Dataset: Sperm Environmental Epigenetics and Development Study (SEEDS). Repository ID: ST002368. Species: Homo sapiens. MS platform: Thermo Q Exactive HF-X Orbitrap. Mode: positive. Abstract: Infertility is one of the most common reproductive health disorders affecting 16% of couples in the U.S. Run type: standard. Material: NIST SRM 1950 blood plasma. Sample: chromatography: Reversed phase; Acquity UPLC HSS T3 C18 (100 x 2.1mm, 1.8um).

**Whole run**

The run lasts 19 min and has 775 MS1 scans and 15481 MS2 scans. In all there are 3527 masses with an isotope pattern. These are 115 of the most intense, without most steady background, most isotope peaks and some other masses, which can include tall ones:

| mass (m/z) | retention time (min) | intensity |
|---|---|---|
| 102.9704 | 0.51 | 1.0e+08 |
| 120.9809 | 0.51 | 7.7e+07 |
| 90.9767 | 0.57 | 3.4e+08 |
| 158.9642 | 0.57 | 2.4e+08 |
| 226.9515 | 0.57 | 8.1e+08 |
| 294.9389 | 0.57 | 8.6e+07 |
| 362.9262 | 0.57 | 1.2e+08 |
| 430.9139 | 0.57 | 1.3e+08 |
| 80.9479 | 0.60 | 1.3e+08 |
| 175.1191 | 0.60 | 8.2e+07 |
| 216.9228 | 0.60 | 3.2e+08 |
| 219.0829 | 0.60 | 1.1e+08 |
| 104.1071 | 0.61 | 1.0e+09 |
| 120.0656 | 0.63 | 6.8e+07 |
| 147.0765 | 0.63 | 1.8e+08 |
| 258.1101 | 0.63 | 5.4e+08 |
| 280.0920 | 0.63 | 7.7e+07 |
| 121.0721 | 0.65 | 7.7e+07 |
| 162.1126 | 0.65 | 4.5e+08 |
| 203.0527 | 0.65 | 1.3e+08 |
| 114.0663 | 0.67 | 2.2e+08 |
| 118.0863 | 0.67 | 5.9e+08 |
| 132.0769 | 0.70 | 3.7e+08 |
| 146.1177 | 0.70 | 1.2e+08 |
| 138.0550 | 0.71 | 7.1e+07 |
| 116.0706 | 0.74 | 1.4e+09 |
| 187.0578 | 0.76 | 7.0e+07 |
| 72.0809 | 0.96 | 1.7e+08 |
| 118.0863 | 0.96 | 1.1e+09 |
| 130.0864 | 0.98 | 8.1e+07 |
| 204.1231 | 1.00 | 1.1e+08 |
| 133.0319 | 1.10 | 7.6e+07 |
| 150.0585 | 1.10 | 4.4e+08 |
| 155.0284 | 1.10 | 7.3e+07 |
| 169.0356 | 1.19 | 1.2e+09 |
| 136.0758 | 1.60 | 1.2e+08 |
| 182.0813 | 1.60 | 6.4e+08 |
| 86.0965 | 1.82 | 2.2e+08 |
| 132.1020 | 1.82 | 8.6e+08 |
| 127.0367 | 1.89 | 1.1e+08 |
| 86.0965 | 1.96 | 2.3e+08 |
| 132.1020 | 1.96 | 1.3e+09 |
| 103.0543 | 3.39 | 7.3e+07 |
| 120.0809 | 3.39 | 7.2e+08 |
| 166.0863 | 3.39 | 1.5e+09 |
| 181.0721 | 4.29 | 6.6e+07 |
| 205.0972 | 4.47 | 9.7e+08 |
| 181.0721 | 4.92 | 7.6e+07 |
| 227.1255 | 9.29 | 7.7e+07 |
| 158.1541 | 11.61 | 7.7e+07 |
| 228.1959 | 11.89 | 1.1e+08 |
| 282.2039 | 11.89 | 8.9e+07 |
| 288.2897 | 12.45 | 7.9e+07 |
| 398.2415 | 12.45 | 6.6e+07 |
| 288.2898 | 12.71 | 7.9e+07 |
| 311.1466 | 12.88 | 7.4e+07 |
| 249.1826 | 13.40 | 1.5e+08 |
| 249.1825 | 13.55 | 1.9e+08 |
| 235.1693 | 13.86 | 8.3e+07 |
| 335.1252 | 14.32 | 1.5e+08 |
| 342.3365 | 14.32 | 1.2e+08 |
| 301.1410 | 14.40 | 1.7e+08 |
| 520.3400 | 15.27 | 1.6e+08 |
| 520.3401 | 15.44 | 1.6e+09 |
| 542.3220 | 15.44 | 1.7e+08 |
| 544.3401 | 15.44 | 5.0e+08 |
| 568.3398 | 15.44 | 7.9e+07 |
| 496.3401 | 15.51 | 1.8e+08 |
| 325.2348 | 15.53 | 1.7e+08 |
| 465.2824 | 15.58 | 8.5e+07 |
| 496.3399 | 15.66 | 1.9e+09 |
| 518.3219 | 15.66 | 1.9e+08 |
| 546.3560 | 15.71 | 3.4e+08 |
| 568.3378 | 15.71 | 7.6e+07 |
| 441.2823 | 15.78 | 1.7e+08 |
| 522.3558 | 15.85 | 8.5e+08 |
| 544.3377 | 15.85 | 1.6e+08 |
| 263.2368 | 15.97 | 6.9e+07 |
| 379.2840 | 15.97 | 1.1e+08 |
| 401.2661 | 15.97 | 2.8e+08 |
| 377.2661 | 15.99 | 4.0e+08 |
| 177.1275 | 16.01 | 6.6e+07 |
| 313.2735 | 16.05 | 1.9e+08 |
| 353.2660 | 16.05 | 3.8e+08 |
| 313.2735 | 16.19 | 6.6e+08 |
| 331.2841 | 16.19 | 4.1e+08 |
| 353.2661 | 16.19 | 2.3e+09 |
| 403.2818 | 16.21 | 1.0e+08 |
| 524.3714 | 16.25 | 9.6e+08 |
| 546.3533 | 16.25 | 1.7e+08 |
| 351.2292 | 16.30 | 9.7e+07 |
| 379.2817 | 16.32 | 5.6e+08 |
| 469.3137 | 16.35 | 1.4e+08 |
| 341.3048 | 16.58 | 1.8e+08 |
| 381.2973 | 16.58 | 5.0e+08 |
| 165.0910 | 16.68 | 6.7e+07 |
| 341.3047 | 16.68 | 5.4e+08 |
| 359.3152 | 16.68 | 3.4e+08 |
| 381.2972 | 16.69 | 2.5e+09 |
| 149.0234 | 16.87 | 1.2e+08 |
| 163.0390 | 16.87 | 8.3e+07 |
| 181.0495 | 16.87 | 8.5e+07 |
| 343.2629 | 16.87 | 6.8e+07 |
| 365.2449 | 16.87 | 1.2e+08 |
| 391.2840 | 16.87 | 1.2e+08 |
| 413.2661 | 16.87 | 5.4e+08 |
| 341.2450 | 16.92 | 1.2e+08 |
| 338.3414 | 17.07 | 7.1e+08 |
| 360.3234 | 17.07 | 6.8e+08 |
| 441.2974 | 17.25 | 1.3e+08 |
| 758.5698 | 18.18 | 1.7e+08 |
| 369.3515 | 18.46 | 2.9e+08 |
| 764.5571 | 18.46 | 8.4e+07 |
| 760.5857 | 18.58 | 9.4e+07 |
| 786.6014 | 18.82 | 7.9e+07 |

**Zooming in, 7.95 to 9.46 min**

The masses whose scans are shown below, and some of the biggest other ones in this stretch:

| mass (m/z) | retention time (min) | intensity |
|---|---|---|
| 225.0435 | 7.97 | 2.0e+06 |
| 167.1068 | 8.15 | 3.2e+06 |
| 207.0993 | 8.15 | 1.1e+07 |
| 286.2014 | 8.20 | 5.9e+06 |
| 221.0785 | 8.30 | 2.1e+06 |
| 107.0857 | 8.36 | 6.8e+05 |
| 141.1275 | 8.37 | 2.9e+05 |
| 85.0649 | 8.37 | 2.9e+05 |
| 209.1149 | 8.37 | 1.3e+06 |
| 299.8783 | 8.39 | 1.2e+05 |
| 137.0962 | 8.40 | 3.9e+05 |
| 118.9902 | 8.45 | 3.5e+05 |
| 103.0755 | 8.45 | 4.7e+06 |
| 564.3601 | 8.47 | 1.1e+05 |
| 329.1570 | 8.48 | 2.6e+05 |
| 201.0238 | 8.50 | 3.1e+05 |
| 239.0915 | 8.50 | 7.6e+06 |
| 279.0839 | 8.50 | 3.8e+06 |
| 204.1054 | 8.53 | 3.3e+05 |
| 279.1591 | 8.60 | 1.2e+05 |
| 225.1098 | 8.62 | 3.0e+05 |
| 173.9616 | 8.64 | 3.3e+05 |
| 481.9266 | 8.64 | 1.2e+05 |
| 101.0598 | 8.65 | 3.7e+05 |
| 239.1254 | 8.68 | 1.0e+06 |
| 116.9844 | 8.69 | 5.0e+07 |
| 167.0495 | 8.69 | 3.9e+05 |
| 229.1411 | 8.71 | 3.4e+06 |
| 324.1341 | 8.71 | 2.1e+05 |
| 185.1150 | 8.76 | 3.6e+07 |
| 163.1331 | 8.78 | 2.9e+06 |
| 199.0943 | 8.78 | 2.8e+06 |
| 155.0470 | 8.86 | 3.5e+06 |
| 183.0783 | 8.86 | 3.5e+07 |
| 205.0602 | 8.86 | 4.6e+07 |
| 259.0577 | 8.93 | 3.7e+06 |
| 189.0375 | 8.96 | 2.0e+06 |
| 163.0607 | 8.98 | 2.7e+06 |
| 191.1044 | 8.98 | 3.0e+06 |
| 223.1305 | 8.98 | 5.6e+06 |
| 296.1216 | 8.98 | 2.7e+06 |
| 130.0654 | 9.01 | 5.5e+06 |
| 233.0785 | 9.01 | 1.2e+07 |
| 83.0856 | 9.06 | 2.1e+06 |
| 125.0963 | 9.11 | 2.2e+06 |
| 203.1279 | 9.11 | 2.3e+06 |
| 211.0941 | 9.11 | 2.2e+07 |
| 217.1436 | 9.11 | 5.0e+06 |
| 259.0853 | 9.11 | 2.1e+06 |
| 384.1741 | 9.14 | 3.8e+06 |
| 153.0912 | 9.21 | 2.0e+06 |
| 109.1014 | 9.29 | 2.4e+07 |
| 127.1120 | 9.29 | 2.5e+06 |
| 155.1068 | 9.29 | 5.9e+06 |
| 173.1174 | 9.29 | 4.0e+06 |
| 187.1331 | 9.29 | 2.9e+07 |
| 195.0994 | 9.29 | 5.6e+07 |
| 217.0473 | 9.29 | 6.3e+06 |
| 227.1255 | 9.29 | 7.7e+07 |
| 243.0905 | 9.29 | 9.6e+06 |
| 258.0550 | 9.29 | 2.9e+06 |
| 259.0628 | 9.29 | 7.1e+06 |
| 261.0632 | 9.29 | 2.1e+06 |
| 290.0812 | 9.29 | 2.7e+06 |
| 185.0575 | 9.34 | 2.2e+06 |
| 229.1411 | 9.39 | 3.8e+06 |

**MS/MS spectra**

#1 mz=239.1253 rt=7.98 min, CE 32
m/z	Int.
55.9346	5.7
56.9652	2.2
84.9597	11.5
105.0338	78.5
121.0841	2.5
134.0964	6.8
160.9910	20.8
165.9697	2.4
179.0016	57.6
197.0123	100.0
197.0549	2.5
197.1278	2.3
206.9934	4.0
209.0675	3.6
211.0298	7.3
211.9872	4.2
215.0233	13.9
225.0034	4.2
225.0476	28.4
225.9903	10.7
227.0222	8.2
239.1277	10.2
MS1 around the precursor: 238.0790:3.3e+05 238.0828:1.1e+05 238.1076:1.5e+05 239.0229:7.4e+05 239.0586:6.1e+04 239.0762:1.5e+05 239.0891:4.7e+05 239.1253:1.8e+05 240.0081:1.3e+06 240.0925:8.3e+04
Likely siloxane background ion. This scan alone may not settle the call. Estimated probability 0.93. The spectrum may be mixed.

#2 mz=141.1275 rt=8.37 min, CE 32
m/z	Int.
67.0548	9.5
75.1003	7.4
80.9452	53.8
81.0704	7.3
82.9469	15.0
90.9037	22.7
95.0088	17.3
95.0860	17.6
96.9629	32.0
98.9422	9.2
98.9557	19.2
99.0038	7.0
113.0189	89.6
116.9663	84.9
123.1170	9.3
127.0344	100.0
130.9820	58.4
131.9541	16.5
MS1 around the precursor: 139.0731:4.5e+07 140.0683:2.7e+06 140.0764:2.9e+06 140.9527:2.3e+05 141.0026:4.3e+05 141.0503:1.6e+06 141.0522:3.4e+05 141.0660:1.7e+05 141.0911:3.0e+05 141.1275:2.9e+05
Best ion formula, uncertain: C9H17O+. Some main peaks are unassigned, so the spectrum may be mixed. The spectrum may be mixed.

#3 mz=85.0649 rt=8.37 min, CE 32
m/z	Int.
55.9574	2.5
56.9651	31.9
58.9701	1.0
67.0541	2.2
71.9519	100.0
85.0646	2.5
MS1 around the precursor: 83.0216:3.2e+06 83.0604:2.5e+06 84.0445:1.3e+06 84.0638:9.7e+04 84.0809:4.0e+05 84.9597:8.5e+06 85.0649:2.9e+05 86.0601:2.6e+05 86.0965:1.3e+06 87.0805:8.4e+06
The ion is C5H9O+. Possibly formed in the source. The spectrum may be mixed.

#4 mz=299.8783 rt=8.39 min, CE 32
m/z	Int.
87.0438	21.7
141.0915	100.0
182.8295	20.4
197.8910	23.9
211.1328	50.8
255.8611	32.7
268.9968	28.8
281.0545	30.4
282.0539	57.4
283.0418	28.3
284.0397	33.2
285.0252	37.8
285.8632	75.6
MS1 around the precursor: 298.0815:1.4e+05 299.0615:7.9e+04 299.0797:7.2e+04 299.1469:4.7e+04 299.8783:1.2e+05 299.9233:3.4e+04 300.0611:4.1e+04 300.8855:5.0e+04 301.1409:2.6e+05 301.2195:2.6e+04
Fragments with one fitting formula: 87.0438 C4H7O2+. The spectrum may be mixed.

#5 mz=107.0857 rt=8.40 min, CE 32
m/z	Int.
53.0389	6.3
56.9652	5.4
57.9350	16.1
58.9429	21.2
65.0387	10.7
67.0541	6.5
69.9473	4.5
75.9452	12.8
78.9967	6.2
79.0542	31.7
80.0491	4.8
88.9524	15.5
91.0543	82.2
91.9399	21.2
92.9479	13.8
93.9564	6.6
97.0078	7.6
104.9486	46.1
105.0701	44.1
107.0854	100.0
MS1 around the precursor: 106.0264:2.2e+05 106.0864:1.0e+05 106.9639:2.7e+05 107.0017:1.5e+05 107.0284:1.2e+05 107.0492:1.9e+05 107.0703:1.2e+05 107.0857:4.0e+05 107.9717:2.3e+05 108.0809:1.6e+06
The ion is C8H11+. The spectrum may be mixed.

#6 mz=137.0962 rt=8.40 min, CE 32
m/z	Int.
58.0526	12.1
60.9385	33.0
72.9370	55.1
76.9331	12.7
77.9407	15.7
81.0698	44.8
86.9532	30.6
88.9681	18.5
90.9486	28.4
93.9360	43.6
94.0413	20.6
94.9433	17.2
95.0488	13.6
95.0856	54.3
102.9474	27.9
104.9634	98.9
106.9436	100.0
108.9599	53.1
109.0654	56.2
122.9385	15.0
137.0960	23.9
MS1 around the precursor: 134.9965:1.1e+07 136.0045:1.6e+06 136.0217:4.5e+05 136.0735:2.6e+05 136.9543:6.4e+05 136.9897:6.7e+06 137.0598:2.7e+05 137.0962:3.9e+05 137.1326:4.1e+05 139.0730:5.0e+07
Best ion formula, uncertain: C9H13O+. Some main peaks are unassigned, so the spectrum may be mixed. The spectrum may be mixed.

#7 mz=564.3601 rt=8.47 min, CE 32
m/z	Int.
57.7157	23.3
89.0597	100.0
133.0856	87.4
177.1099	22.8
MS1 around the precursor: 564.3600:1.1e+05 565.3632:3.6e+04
Best structure, with high confidence: dodecaethylene glycol, OCCOCCOCCOCCOCCOCCOCCOCCOCCOCCOCCOCCO (C24H50O13, [M+NH4]+). Estimated probability 0.96. Likely class: Organooxygen compounds.
Fragment ions:
m/z 133.0856 C6H13O3+ from *CCOCCOCCO
m/z 89.0597 C4H9O2+ from *CCOCCO
Candidates for C24H50O13 [M+NH4]+, with the chance of each:
dodecaethylene glycol, OCCOCCOCCOCCOCCOCCOCCOCCOCCOCCOCCOCCO 0.96
something else 0.04

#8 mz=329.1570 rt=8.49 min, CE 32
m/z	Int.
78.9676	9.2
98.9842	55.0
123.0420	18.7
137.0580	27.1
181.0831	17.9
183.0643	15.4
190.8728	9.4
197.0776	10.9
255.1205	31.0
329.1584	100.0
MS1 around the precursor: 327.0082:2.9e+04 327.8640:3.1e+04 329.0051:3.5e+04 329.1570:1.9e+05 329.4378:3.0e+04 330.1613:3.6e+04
Formula candidates: C14H26NaO7+ 0.54. Top candidate: [M+Na]+ of C14H26O7. Under C14H26NaO7+: assigned ions: 255.1205 C11H20NaO5+, 197.0776 C8H14NaO4+, 181.0831 C8H14NaO3+, 137.0580 C6H10NaO2+, 123.0420 C5H8NaO2+.

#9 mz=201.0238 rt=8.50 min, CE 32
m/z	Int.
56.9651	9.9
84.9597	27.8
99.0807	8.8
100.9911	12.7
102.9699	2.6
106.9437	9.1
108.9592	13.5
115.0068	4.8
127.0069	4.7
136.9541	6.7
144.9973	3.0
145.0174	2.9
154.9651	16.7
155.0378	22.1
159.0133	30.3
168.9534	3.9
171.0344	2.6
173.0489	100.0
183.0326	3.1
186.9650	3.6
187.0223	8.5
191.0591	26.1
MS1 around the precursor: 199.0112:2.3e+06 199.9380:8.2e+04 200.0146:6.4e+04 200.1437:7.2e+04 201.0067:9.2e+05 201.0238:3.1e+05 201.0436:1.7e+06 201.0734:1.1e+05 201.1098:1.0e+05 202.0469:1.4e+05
Mass differences fit C2H2O to 159.0133. The spectrum may be mixed.

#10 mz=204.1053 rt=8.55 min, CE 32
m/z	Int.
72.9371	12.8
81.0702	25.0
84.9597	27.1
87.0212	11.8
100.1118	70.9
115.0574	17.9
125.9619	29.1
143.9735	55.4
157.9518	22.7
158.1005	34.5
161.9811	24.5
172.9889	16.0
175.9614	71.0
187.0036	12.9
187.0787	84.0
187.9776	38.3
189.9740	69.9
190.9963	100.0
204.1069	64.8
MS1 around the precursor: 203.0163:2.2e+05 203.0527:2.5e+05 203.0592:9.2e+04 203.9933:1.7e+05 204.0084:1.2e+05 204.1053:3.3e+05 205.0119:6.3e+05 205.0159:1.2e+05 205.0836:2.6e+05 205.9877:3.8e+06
Best ion formula, uncertain: C9H18NO2S+. The call may need more than this one scan. Some main peaks are unassigned, so the spectrum may be mixed.

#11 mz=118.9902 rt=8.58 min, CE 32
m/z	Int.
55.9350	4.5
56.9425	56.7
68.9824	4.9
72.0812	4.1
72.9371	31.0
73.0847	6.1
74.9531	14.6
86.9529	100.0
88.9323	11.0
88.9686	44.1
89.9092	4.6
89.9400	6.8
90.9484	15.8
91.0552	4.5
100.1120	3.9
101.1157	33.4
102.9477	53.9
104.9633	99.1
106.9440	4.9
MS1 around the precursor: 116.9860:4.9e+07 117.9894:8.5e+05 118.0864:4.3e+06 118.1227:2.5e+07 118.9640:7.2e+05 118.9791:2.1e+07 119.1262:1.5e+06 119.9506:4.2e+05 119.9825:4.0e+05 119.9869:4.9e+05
Likely inorganic or metal-containing ion. Estimated probability 0.80. The spectrum may be mixed.

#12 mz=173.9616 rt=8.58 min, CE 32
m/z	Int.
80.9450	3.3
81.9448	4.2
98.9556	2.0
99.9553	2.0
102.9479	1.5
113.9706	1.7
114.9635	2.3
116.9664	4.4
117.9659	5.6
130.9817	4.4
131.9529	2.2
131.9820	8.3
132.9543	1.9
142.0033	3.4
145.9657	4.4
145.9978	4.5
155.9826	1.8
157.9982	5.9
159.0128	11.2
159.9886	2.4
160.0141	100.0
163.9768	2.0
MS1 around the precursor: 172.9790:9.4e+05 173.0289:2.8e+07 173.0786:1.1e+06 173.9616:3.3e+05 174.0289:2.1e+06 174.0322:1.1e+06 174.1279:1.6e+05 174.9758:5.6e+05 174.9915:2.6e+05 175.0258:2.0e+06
Likely inorganic or metal-containing ion. Estimated probability 0.80. The spectrum may be mixed.

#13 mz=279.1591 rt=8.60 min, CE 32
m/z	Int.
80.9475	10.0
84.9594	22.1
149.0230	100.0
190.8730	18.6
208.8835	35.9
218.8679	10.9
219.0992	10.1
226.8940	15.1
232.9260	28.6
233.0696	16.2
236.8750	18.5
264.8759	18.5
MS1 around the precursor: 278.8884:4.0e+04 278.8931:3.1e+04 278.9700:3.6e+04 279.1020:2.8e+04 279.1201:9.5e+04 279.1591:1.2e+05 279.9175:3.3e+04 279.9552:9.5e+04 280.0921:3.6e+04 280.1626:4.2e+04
The ion is C16H23O4+. Some main peaks are unassigned, so the spectrum may be mixed. The spectrum may be mixed.

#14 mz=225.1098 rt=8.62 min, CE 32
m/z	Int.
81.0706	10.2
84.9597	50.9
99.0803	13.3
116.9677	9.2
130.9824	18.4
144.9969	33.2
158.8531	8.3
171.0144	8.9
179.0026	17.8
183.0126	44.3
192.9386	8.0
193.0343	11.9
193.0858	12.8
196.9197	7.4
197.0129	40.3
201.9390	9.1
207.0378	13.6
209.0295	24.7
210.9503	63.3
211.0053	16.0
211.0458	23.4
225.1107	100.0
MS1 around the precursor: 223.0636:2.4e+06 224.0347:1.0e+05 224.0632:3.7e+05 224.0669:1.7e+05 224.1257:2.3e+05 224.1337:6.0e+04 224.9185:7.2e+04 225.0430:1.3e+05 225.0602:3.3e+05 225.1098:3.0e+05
Best ion formula, uncertain: C10H18NaO4+. The call may need more than this one scan. The spectrum may be mixed.

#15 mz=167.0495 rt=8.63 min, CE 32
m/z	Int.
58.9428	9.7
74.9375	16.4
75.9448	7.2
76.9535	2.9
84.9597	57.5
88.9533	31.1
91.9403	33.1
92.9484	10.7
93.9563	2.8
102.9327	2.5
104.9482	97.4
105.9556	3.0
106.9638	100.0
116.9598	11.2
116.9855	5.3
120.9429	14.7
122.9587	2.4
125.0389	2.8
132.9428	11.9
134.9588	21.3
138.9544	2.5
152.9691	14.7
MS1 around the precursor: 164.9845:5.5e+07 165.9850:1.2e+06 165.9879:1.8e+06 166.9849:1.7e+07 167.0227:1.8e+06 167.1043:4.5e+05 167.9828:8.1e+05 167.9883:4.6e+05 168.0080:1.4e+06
Likely inorganic or metal-containing ion. Estimated probability 0.80. The spectrum may be mixed.

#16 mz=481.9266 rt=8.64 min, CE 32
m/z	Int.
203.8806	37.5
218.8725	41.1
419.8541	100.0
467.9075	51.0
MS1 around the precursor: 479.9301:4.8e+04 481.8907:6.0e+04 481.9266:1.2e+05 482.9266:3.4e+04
Likely inorganic or metal-containing ion. Estimated probability 0.65.

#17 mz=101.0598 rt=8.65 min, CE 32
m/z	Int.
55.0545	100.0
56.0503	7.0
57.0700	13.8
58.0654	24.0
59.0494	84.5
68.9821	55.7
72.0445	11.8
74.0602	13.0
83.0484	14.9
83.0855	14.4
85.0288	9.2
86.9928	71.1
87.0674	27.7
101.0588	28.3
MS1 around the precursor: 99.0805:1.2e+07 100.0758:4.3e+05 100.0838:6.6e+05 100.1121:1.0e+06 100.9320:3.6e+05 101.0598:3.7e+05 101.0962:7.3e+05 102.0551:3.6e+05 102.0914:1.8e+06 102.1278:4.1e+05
Tentatively Acetylacetone, CC(=O)CC(C)=O (C5H8O2, [M+H]+). The spectrum may be mixed.

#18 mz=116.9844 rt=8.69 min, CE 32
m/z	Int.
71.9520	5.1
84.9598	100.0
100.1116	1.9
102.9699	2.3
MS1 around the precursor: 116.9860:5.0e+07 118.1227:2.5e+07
Likely inorganic or metal-containing ion. Estimated probability 0.65.

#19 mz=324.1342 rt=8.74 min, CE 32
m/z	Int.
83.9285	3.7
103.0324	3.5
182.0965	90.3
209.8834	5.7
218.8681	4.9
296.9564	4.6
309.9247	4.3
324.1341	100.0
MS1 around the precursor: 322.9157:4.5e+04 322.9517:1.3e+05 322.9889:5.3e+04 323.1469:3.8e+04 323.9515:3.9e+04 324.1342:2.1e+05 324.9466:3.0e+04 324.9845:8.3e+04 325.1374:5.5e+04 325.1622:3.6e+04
Formula candidates: C18H18N3O3+ 0.33.

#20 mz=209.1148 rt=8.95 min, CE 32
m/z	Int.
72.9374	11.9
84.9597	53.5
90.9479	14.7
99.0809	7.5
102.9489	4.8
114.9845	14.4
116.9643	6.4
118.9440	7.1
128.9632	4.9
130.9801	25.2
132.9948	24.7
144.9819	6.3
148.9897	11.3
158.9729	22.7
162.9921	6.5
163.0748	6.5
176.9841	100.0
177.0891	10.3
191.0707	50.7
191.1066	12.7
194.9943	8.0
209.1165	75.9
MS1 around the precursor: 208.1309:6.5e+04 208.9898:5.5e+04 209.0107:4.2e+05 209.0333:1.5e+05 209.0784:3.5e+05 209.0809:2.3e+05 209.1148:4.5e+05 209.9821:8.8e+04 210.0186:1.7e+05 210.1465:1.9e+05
Fragments with one fitting formula: 99.0809 C6H11O+. The spectrum may be mixed.

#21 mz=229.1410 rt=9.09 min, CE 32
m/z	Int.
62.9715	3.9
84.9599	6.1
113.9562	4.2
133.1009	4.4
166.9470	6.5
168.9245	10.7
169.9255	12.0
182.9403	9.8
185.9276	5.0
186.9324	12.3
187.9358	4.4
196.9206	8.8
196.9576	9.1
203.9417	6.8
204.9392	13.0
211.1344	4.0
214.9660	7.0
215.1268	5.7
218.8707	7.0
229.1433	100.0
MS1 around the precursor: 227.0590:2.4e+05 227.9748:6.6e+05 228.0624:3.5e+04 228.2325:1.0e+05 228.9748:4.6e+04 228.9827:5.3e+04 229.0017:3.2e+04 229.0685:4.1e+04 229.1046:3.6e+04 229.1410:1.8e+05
Likely inorganic or metal-containing ion. Estimated probability 0.80. The spectrum may be mixed.

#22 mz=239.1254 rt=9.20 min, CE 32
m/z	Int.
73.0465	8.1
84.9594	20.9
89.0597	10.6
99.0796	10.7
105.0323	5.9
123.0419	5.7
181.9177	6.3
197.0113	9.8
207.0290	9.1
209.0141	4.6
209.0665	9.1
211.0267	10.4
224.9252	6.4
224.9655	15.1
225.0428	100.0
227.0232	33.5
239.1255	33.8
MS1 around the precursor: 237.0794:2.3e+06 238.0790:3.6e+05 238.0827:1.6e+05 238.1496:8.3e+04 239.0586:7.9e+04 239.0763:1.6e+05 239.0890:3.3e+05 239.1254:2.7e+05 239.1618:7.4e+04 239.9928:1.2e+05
Likely siloxane background ion. Estimated probability 0.95. The spectrum may be mixed.

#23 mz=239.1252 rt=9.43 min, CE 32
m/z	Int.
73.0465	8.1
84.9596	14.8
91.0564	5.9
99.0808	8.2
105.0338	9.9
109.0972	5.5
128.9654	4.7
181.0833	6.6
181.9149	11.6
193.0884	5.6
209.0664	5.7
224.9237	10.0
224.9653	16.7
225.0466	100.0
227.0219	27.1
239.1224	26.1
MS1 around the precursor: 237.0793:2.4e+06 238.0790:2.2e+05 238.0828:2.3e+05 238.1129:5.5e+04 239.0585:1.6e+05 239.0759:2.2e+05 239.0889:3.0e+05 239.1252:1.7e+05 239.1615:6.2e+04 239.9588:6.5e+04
Likely siloxane background ion. Estimated probability 0.95. The spectrum may be mixed.

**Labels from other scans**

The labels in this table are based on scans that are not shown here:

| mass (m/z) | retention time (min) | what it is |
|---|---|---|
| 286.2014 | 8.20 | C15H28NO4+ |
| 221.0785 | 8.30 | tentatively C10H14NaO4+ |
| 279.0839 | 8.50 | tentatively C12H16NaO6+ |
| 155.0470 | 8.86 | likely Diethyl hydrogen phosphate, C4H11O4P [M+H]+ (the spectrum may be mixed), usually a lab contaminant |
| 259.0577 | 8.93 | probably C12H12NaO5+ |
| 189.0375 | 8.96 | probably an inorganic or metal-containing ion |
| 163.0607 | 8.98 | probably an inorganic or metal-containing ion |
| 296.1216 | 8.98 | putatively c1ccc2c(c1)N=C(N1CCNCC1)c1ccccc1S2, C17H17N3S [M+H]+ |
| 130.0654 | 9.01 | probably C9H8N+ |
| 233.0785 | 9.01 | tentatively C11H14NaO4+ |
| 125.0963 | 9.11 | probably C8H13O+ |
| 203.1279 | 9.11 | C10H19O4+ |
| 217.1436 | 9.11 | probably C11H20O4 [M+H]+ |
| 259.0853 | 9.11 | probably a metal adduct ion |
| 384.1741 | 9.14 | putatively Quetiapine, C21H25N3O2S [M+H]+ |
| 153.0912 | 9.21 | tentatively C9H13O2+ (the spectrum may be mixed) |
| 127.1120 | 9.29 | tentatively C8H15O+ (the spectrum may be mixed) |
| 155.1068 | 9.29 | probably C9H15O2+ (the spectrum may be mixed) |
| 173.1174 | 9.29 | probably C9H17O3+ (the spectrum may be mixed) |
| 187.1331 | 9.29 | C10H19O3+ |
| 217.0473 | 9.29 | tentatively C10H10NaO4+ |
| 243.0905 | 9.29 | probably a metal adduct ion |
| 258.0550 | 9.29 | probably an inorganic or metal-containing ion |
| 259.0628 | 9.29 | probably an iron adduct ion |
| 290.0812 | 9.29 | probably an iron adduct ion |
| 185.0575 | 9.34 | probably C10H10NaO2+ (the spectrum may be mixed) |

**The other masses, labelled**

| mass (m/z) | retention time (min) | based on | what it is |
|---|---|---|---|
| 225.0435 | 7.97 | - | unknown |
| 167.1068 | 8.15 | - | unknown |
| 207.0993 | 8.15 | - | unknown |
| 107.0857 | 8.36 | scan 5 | probably C8H11+ (the spectrum may be mixed) |
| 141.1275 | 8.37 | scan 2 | tentatively C9H17O+ (the spectrum may be mixed) |
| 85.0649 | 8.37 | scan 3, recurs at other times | probably C5H9O+ (the spectrum may be mixed) (perhaps background, or a peak's tail) |
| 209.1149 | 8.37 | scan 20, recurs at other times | unknown (perhaps background, or a peak's tail) |
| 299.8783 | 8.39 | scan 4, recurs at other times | unknown (perhaps background, or a peak's tail) |
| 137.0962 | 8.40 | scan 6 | tentatively C9H13O+ (the spectrum may be mixed) |
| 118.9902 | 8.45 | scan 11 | probably an inorganic or metal-containing ion |
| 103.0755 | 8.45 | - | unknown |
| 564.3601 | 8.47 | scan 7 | dodecaethylene glycol, C24H50O13 [M+NH4]+, usually a lab contaminant |
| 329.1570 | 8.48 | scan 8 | unknown |
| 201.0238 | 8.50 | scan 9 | unknown |
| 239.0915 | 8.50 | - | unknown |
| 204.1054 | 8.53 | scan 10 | tentatively C9H18NO2S+ (the spectrum may be mixed) |
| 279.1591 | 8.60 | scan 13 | probably C16H23O4+ (the spectrum may be mixed) |
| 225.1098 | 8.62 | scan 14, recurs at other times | tentatively C10H18NaO4+ (the spectrum may be mixed) (perhaps background, or a peak's tail) |
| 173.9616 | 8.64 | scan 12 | probably an inorganic or metal-containing ion |
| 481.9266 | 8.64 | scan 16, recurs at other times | probably an inorganic or metal-containing ion (perhaps background, or a peak's tail) |
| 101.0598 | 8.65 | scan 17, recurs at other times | tentatively Acetylacetone, C5H8O2 [M+H]+ (the spectrum may be mixed) (perhaps background, or a peak's tail) |
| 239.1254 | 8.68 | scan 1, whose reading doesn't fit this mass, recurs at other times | unknown (perhaps background, or a peak's tail) |
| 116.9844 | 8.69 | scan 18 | probably an inorganic or metal-containing ion |
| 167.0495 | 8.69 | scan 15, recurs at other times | probably an inorganic or metal-containing ion (perhaps background, or a peak's tail) |
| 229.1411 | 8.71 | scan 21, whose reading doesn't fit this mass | unknown |
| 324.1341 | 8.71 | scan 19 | unknown |
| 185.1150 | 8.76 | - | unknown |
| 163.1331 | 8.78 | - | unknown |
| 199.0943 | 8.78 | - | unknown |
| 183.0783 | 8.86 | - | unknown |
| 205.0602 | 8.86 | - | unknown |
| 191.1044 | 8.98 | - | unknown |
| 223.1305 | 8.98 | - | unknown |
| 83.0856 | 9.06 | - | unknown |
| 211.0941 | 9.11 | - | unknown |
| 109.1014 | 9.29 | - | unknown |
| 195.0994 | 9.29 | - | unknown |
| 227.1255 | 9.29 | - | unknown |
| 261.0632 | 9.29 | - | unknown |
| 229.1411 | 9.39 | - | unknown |